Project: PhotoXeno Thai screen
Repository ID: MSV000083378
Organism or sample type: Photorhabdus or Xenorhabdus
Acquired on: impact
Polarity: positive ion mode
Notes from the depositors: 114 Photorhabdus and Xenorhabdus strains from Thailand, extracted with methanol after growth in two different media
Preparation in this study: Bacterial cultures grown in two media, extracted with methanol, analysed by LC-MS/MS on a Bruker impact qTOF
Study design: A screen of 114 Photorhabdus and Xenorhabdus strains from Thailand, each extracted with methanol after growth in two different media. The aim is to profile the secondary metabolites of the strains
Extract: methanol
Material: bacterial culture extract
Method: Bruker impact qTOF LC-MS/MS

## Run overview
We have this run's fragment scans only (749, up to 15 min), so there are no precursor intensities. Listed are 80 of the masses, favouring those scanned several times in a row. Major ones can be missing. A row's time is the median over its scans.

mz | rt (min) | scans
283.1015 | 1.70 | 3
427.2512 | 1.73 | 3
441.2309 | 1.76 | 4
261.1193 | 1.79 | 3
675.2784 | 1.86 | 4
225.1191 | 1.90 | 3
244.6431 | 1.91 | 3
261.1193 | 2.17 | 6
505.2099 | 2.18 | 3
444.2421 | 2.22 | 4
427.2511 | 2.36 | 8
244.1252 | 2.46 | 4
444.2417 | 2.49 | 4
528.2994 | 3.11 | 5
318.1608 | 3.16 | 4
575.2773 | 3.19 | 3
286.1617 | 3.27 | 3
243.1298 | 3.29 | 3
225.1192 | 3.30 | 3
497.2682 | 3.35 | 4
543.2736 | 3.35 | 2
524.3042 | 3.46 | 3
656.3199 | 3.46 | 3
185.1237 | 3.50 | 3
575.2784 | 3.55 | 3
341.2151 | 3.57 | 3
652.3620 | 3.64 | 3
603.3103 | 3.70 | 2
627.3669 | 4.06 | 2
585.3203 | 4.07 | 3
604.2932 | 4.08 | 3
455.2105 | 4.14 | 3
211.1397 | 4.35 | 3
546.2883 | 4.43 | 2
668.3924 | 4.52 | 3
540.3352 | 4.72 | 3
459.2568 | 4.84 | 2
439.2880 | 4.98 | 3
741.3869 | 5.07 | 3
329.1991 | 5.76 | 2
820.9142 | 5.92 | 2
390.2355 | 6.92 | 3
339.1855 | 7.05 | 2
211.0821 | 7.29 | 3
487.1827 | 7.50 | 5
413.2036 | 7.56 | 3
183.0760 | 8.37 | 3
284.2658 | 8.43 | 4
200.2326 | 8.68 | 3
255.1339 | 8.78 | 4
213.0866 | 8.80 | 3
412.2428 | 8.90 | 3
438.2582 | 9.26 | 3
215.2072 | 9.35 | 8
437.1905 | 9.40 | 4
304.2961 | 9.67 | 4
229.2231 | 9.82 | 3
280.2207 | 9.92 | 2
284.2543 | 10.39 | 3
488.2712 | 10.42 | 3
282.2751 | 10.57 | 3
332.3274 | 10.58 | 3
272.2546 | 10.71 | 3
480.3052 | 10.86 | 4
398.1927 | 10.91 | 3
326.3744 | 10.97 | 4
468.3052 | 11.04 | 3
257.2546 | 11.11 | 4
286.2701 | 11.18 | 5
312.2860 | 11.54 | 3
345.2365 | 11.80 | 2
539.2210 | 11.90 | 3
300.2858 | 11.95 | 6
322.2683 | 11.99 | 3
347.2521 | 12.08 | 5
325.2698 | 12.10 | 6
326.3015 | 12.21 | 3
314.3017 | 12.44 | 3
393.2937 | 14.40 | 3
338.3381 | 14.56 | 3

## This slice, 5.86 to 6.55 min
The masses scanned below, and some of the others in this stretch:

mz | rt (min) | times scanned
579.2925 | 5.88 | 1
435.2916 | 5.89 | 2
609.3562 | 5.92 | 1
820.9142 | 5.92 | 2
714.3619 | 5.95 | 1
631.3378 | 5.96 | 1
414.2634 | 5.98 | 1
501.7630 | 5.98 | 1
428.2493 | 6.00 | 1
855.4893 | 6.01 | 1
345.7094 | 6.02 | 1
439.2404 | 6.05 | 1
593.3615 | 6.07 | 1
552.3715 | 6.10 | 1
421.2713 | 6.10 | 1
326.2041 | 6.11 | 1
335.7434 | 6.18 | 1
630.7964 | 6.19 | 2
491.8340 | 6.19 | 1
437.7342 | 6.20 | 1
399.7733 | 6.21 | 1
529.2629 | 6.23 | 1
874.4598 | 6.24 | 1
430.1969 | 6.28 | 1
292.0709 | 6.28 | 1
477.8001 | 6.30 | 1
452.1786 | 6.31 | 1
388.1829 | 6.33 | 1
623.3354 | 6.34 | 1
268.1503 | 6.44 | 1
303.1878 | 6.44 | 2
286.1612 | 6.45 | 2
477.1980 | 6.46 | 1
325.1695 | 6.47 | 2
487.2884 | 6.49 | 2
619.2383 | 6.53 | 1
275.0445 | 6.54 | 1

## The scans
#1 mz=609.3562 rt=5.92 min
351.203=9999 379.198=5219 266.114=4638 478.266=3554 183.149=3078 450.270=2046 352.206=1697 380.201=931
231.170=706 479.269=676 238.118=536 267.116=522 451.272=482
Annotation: C29H49N6O8+; most likely C29H48N6O8 as [M+H]+. No structure assigned. Confidence 0.85.
Peaks: 183.149 C10H19N2O+; 379.198 C18H27N4O5+

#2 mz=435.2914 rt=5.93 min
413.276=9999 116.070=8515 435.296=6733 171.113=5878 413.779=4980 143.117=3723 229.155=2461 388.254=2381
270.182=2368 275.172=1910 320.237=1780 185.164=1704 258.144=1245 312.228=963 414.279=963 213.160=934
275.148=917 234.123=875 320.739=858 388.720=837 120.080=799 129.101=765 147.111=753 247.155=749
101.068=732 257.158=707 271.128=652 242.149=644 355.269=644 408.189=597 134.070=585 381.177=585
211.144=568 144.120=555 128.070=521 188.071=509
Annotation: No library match. Formula: undetermined. Low-mass fragments fit 116.070 C5H10NO2+.

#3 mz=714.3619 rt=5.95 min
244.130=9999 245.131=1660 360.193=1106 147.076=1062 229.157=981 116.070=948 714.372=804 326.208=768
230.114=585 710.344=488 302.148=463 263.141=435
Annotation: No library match. Candidate ion formulas, none certain: C33H57NNaO14+ 0.11. Low-mass fragments fit 116.070 C5H10NO2+.

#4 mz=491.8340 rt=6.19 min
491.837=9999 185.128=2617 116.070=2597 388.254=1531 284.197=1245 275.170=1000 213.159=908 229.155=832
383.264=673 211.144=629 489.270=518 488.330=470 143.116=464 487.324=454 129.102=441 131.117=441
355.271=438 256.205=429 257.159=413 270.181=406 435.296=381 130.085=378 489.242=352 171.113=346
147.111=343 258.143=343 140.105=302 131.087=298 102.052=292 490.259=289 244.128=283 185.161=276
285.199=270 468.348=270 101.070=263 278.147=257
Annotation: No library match. Formula: undetermined. Low-mass fragments fit 116.070 C5H10NO2+, 101.070 C4H9N2O+.

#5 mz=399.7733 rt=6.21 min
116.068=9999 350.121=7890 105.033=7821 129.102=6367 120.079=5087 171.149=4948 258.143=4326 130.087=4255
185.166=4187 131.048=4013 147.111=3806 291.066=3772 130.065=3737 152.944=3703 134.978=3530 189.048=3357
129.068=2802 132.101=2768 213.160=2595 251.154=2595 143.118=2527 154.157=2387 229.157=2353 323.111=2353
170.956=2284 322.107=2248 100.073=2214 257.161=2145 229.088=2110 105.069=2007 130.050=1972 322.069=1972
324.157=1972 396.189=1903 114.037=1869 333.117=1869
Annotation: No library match. Formula: undetermined. Low-mass fragments fit 154.157 C10H20N+, 116.068 C5H10NO2+.

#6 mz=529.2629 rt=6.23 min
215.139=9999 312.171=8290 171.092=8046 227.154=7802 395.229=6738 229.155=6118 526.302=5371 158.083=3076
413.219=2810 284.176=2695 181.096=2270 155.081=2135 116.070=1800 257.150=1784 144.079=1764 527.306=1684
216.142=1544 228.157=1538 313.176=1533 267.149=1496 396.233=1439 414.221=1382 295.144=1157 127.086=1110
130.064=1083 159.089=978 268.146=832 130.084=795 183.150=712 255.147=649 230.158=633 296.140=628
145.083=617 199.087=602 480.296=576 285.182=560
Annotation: Best ion formula, uncertain: C27H37N4O7+. This ion alone may not settle the call. Confidence 0.61.
Peaks: 116.070 C5H10NO2+; 127.086 C6H11N2O+; 130.064 C9H8N+; 144.079 C10H10N+; 155.081 C7H11N2O2+; 171.092 C11H11N2+; 181.096 C9H13N2O2+; 183.150 C10H19N2O+; 199.087 C12H11N2O+; 215.139 C10H19N2O3+; 227.154 C15H19N2+; 229.155 C11H21N2O3+; 255.147 C16H19N2O+; 267.149 C17H19N2O+; 284.176 C17H22N3O+; 295.144 C18H19N2O2+; 296.140 C17H18N3O2+; 413.219 C22H29N4O4+

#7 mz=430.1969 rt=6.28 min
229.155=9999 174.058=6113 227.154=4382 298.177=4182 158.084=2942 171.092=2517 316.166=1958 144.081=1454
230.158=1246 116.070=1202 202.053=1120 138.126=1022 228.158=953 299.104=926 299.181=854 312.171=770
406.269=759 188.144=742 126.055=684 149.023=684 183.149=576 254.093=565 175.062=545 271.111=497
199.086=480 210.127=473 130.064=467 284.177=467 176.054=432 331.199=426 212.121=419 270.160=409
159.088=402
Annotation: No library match. Candidate ion formulas, none certain: C19H32N3O6S+ 0.09. Low-mass fragments fit 116.070 C5H10NO2+.

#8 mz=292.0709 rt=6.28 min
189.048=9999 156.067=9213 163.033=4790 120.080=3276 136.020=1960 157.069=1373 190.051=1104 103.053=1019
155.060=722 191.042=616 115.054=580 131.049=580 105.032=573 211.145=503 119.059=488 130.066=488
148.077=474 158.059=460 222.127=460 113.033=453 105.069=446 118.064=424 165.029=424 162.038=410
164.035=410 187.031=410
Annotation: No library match. Candidate ion formulas, none certain: C13H14N3O3S+ 0.12.

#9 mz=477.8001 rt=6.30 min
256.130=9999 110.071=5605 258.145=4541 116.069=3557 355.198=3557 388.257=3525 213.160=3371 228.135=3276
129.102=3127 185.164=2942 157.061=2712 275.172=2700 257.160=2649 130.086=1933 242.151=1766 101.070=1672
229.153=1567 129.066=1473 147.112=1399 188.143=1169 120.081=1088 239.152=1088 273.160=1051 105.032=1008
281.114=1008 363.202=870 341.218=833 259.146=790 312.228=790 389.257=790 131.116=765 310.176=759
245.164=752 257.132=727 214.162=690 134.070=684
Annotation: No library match. Formula: undetermined. Low-mass fragments fit 116.069 C5H10NO2+, 101.070 C4H9N2O+.

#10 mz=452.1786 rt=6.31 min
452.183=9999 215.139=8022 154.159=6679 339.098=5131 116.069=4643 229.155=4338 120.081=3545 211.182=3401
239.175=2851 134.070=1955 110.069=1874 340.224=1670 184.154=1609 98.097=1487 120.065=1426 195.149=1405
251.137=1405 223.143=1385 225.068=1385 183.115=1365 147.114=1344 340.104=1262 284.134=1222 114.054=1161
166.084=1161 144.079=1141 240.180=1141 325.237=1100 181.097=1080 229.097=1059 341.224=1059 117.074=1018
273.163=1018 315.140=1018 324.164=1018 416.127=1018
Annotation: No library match. Candidate ion formulas, none certain: C24H26N3O6+ 0.18. Low-mass fragments fit 154.159 C10H20N+, 116.069 C5H10NO2+, 98.097 C6H12N+.

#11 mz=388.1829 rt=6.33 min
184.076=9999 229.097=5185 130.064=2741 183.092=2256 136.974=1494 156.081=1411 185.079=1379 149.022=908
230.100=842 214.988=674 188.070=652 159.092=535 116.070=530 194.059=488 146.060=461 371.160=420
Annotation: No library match. Candidate ion formulas, none certain: C17H30N3O5S+ 0.11. Low-mass fragments fit 116.070 C5H10NO2+.

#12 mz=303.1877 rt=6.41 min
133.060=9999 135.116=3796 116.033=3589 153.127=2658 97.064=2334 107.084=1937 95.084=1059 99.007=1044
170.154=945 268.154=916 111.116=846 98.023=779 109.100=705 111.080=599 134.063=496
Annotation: C14H27N2O5+; most likely C14H26N2O5 as [M+H]+. No structure assigned. This scan alone may not settle the call. Confidence 0.79.
Peaks: 95.084 C7H11+; 97.064 C6H9O+; 98.023 C4H4NO2+; 99.007 C4H3O3+; 107.084 C8H11+; 109.100 C8H13+; 111.080 C7H11O+; 111.116 C8H15+; 116.033 C4H6NO3+; 133.060 C4H9N2O3+; 135.116 C10H15+; 153.127 C10H17O+; 170.154 C10H20NO+; 268.154 C14H22NO4+ loss of H2O + NH3

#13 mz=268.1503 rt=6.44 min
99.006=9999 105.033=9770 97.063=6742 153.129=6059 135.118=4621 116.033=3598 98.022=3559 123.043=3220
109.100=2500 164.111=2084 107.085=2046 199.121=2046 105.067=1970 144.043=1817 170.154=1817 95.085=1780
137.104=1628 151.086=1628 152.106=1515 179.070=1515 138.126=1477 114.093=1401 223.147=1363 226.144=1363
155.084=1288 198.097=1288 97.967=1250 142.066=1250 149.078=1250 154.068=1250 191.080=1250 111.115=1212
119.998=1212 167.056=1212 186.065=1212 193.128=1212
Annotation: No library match. Candidate ion formulas, none certain: C14H22NO4+ 0.53. If right, neutral C14H21NO4, [M+H]+. Under C14H22NO4+: fragment formulas: 226.144 C12H20NO3+, 179.070 C10H11O3+, 170.154 C10H20NO+, 155.084 C12H11+, 152.106 C9H14NO+, 144.043 C9H6NO+, 138.126 C9H16N+, 123.043 C7H7O2+, 116.033 C4H6NO3+, 111.115 C8H15+, 109.100 C8H13+, 107.085 C8H11+, 105.067 C8H9+, 105.033 C7H5O+, 99.006 C4H3O3+, 98.022 C4H4NO2+, 97.063 C6H9O+, 95.085 C7H11+.

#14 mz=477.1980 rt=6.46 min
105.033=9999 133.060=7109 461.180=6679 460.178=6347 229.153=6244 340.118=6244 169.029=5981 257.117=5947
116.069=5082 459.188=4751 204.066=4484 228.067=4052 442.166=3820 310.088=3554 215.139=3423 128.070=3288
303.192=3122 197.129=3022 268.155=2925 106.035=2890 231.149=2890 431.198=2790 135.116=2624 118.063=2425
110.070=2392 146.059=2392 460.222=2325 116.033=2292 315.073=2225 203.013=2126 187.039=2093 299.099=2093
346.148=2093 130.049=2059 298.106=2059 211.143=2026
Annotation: Best ion formula, uncertain: C27H29N2O6+. Confidence 0.59.
Peaks: 105.033 C7H5O+; 116.033 C4H6NO3+; 116.069 C5H10NO2+; 118.063 C8H8N+; 128.070 C6H10NO2+; 130.049 C5H8NO3+; 133.060 C4H9N2O3+; 135.116 C10H15+; 146.059 C9H8NO+; 187.039 C11H7O3+; 197.129 C10H17N2O2+; 204.066 C11H10NO3+; 211.143 C11H19N2O2+; 215.139 C10H19N2O3+; 229.153 C11H21N2O3+; 231.149 C14H19N2O+; 257.117 C16H17O3+; 268.155 C14H22NO4+; 298.106 C17H16NO4+; 299.099 C16H15N2O4+; 315.073 C19H11N2O3+; 340.118 C19H18NO5+; 431.198 C26H27N2O4+ loss of CH2O2; 442.166 C27H24NO5+ loss of H2O + NH3; 459.188 C27H27N2O5+ loss of H2O; 460.178 C27H26NO6+ loss of NH3

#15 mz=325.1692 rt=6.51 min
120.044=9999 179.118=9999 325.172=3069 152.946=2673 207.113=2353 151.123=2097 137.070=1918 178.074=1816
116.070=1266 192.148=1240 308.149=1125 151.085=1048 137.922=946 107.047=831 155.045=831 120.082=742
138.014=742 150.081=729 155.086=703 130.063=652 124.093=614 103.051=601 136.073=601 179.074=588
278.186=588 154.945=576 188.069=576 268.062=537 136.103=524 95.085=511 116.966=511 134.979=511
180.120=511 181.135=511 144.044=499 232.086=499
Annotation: Elutes with scan 12, and the two masses fit one molecule, C14H26N2O5, as [M+H]+ there and [M+Na]+ here. So this ion is probably C14H26N2NaO5+.
Chance of each structure for C14H26N2O5 [M+Na]+: 3-hydroxydecanoyl asparagine, CCCCCCCC(O)CC(=O)NC(CC(N)=O)C(=O)O (in silico): 0.12; none of these: 0.88
Peaks: 95.085 C7H11+; 116.070 C5H10NO2+; 120.044 C7H6NO+; 137.070 C7H9N2O+; 138.014 C4H5NNaO3+; 144.044 C9H6NO+; 151.123 C9H15N2+; 155.086 C12H11+; 179.118 C10H15N2O+; 188.069 C11H10NO2+; 207.113 C11H15N2O2+; 325.172 C14H26N2NaO5+ (precursor)

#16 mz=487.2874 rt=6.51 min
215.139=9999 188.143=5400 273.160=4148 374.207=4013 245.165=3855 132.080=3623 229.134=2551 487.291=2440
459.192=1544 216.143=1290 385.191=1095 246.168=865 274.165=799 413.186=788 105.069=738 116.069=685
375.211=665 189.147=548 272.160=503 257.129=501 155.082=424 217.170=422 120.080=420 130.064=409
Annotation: C26H39N4O5+; most likely C26H38N4O5 as [M+H]+. No structure assigned. Confidence 0.76.
Peaks: 105.069 C8H9+; 116.069 C5H10NO2+; 130.064 C9H8N+; 132.080 C9H10N+; 155.082 C7H11N2O2+; 188.143 C13H18N+; 215.139 C10H19N2O3+; 217.170 C14H21N2+; 229.134 C14H17N2O+; 245.165 C15H21N2O+; 273.160 C16H21N2O2+; 487.291 C26H39N4O5+ (precursor)

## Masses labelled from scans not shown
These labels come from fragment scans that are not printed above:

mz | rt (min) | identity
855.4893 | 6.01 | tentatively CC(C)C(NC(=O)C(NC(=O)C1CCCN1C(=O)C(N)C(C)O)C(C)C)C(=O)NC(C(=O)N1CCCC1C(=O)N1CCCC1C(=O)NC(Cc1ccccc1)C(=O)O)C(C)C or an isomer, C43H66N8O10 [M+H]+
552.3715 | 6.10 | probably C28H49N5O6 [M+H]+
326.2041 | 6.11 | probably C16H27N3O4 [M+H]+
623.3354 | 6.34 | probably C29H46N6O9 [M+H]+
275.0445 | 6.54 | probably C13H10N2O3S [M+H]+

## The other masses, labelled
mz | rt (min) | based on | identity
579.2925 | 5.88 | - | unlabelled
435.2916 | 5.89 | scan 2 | unlabelled
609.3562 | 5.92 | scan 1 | probably C29H48N6O8 [M+H]+
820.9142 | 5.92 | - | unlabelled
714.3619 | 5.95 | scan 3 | unlabelled
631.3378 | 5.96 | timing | probably [M+Na]+ of the molecule that gives 609.3562 (C29H48N6O8)
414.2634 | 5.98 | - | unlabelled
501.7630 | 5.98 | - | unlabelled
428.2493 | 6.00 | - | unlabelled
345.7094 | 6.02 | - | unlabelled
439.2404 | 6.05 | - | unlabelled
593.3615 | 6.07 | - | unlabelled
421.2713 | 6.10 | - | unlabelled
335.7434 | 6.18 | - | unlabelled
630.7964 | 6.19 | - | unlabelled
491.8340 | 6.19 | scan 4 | unlabelled
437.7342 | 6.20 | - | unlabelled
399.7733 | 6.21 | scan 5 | unlabelled
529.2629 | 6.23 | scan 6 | tentatively C27H37N4O7+
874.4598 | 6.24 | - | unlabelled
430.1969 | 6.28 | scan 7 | unlabelled
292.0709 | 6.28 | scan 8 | unlabelled
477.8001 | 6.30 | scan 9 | unlabelled
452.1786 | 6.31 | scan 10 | unlabelled
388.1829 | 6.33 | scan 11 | unlabelled
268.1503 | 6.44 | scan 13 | unlabelled
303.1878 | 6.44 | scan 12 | probably C14H26N2O5 [M+H]+
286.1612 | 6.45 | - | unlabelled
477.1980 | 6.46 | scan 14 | tentatively C27H29N2O6+
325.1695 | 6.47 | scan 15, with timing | probably [M+Na]+ of the molecule that gives 303.1878 (C14H26N2O5)
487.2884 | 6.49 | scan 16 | probably C26H38N4O5 [M+H]+
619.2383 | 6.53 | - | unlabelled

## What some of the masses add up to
- At 5.92 min, 2 masses probably come from one molecule, C29H48N6O8: 609.3562 [M+H]+ and 631.3378 [M+Na]+.
- At 6.44 min, 2 masses probably come from one molecule, C14H26N2O5: 303.1878 [M+H]+ and 325.1695 [M+Na]+.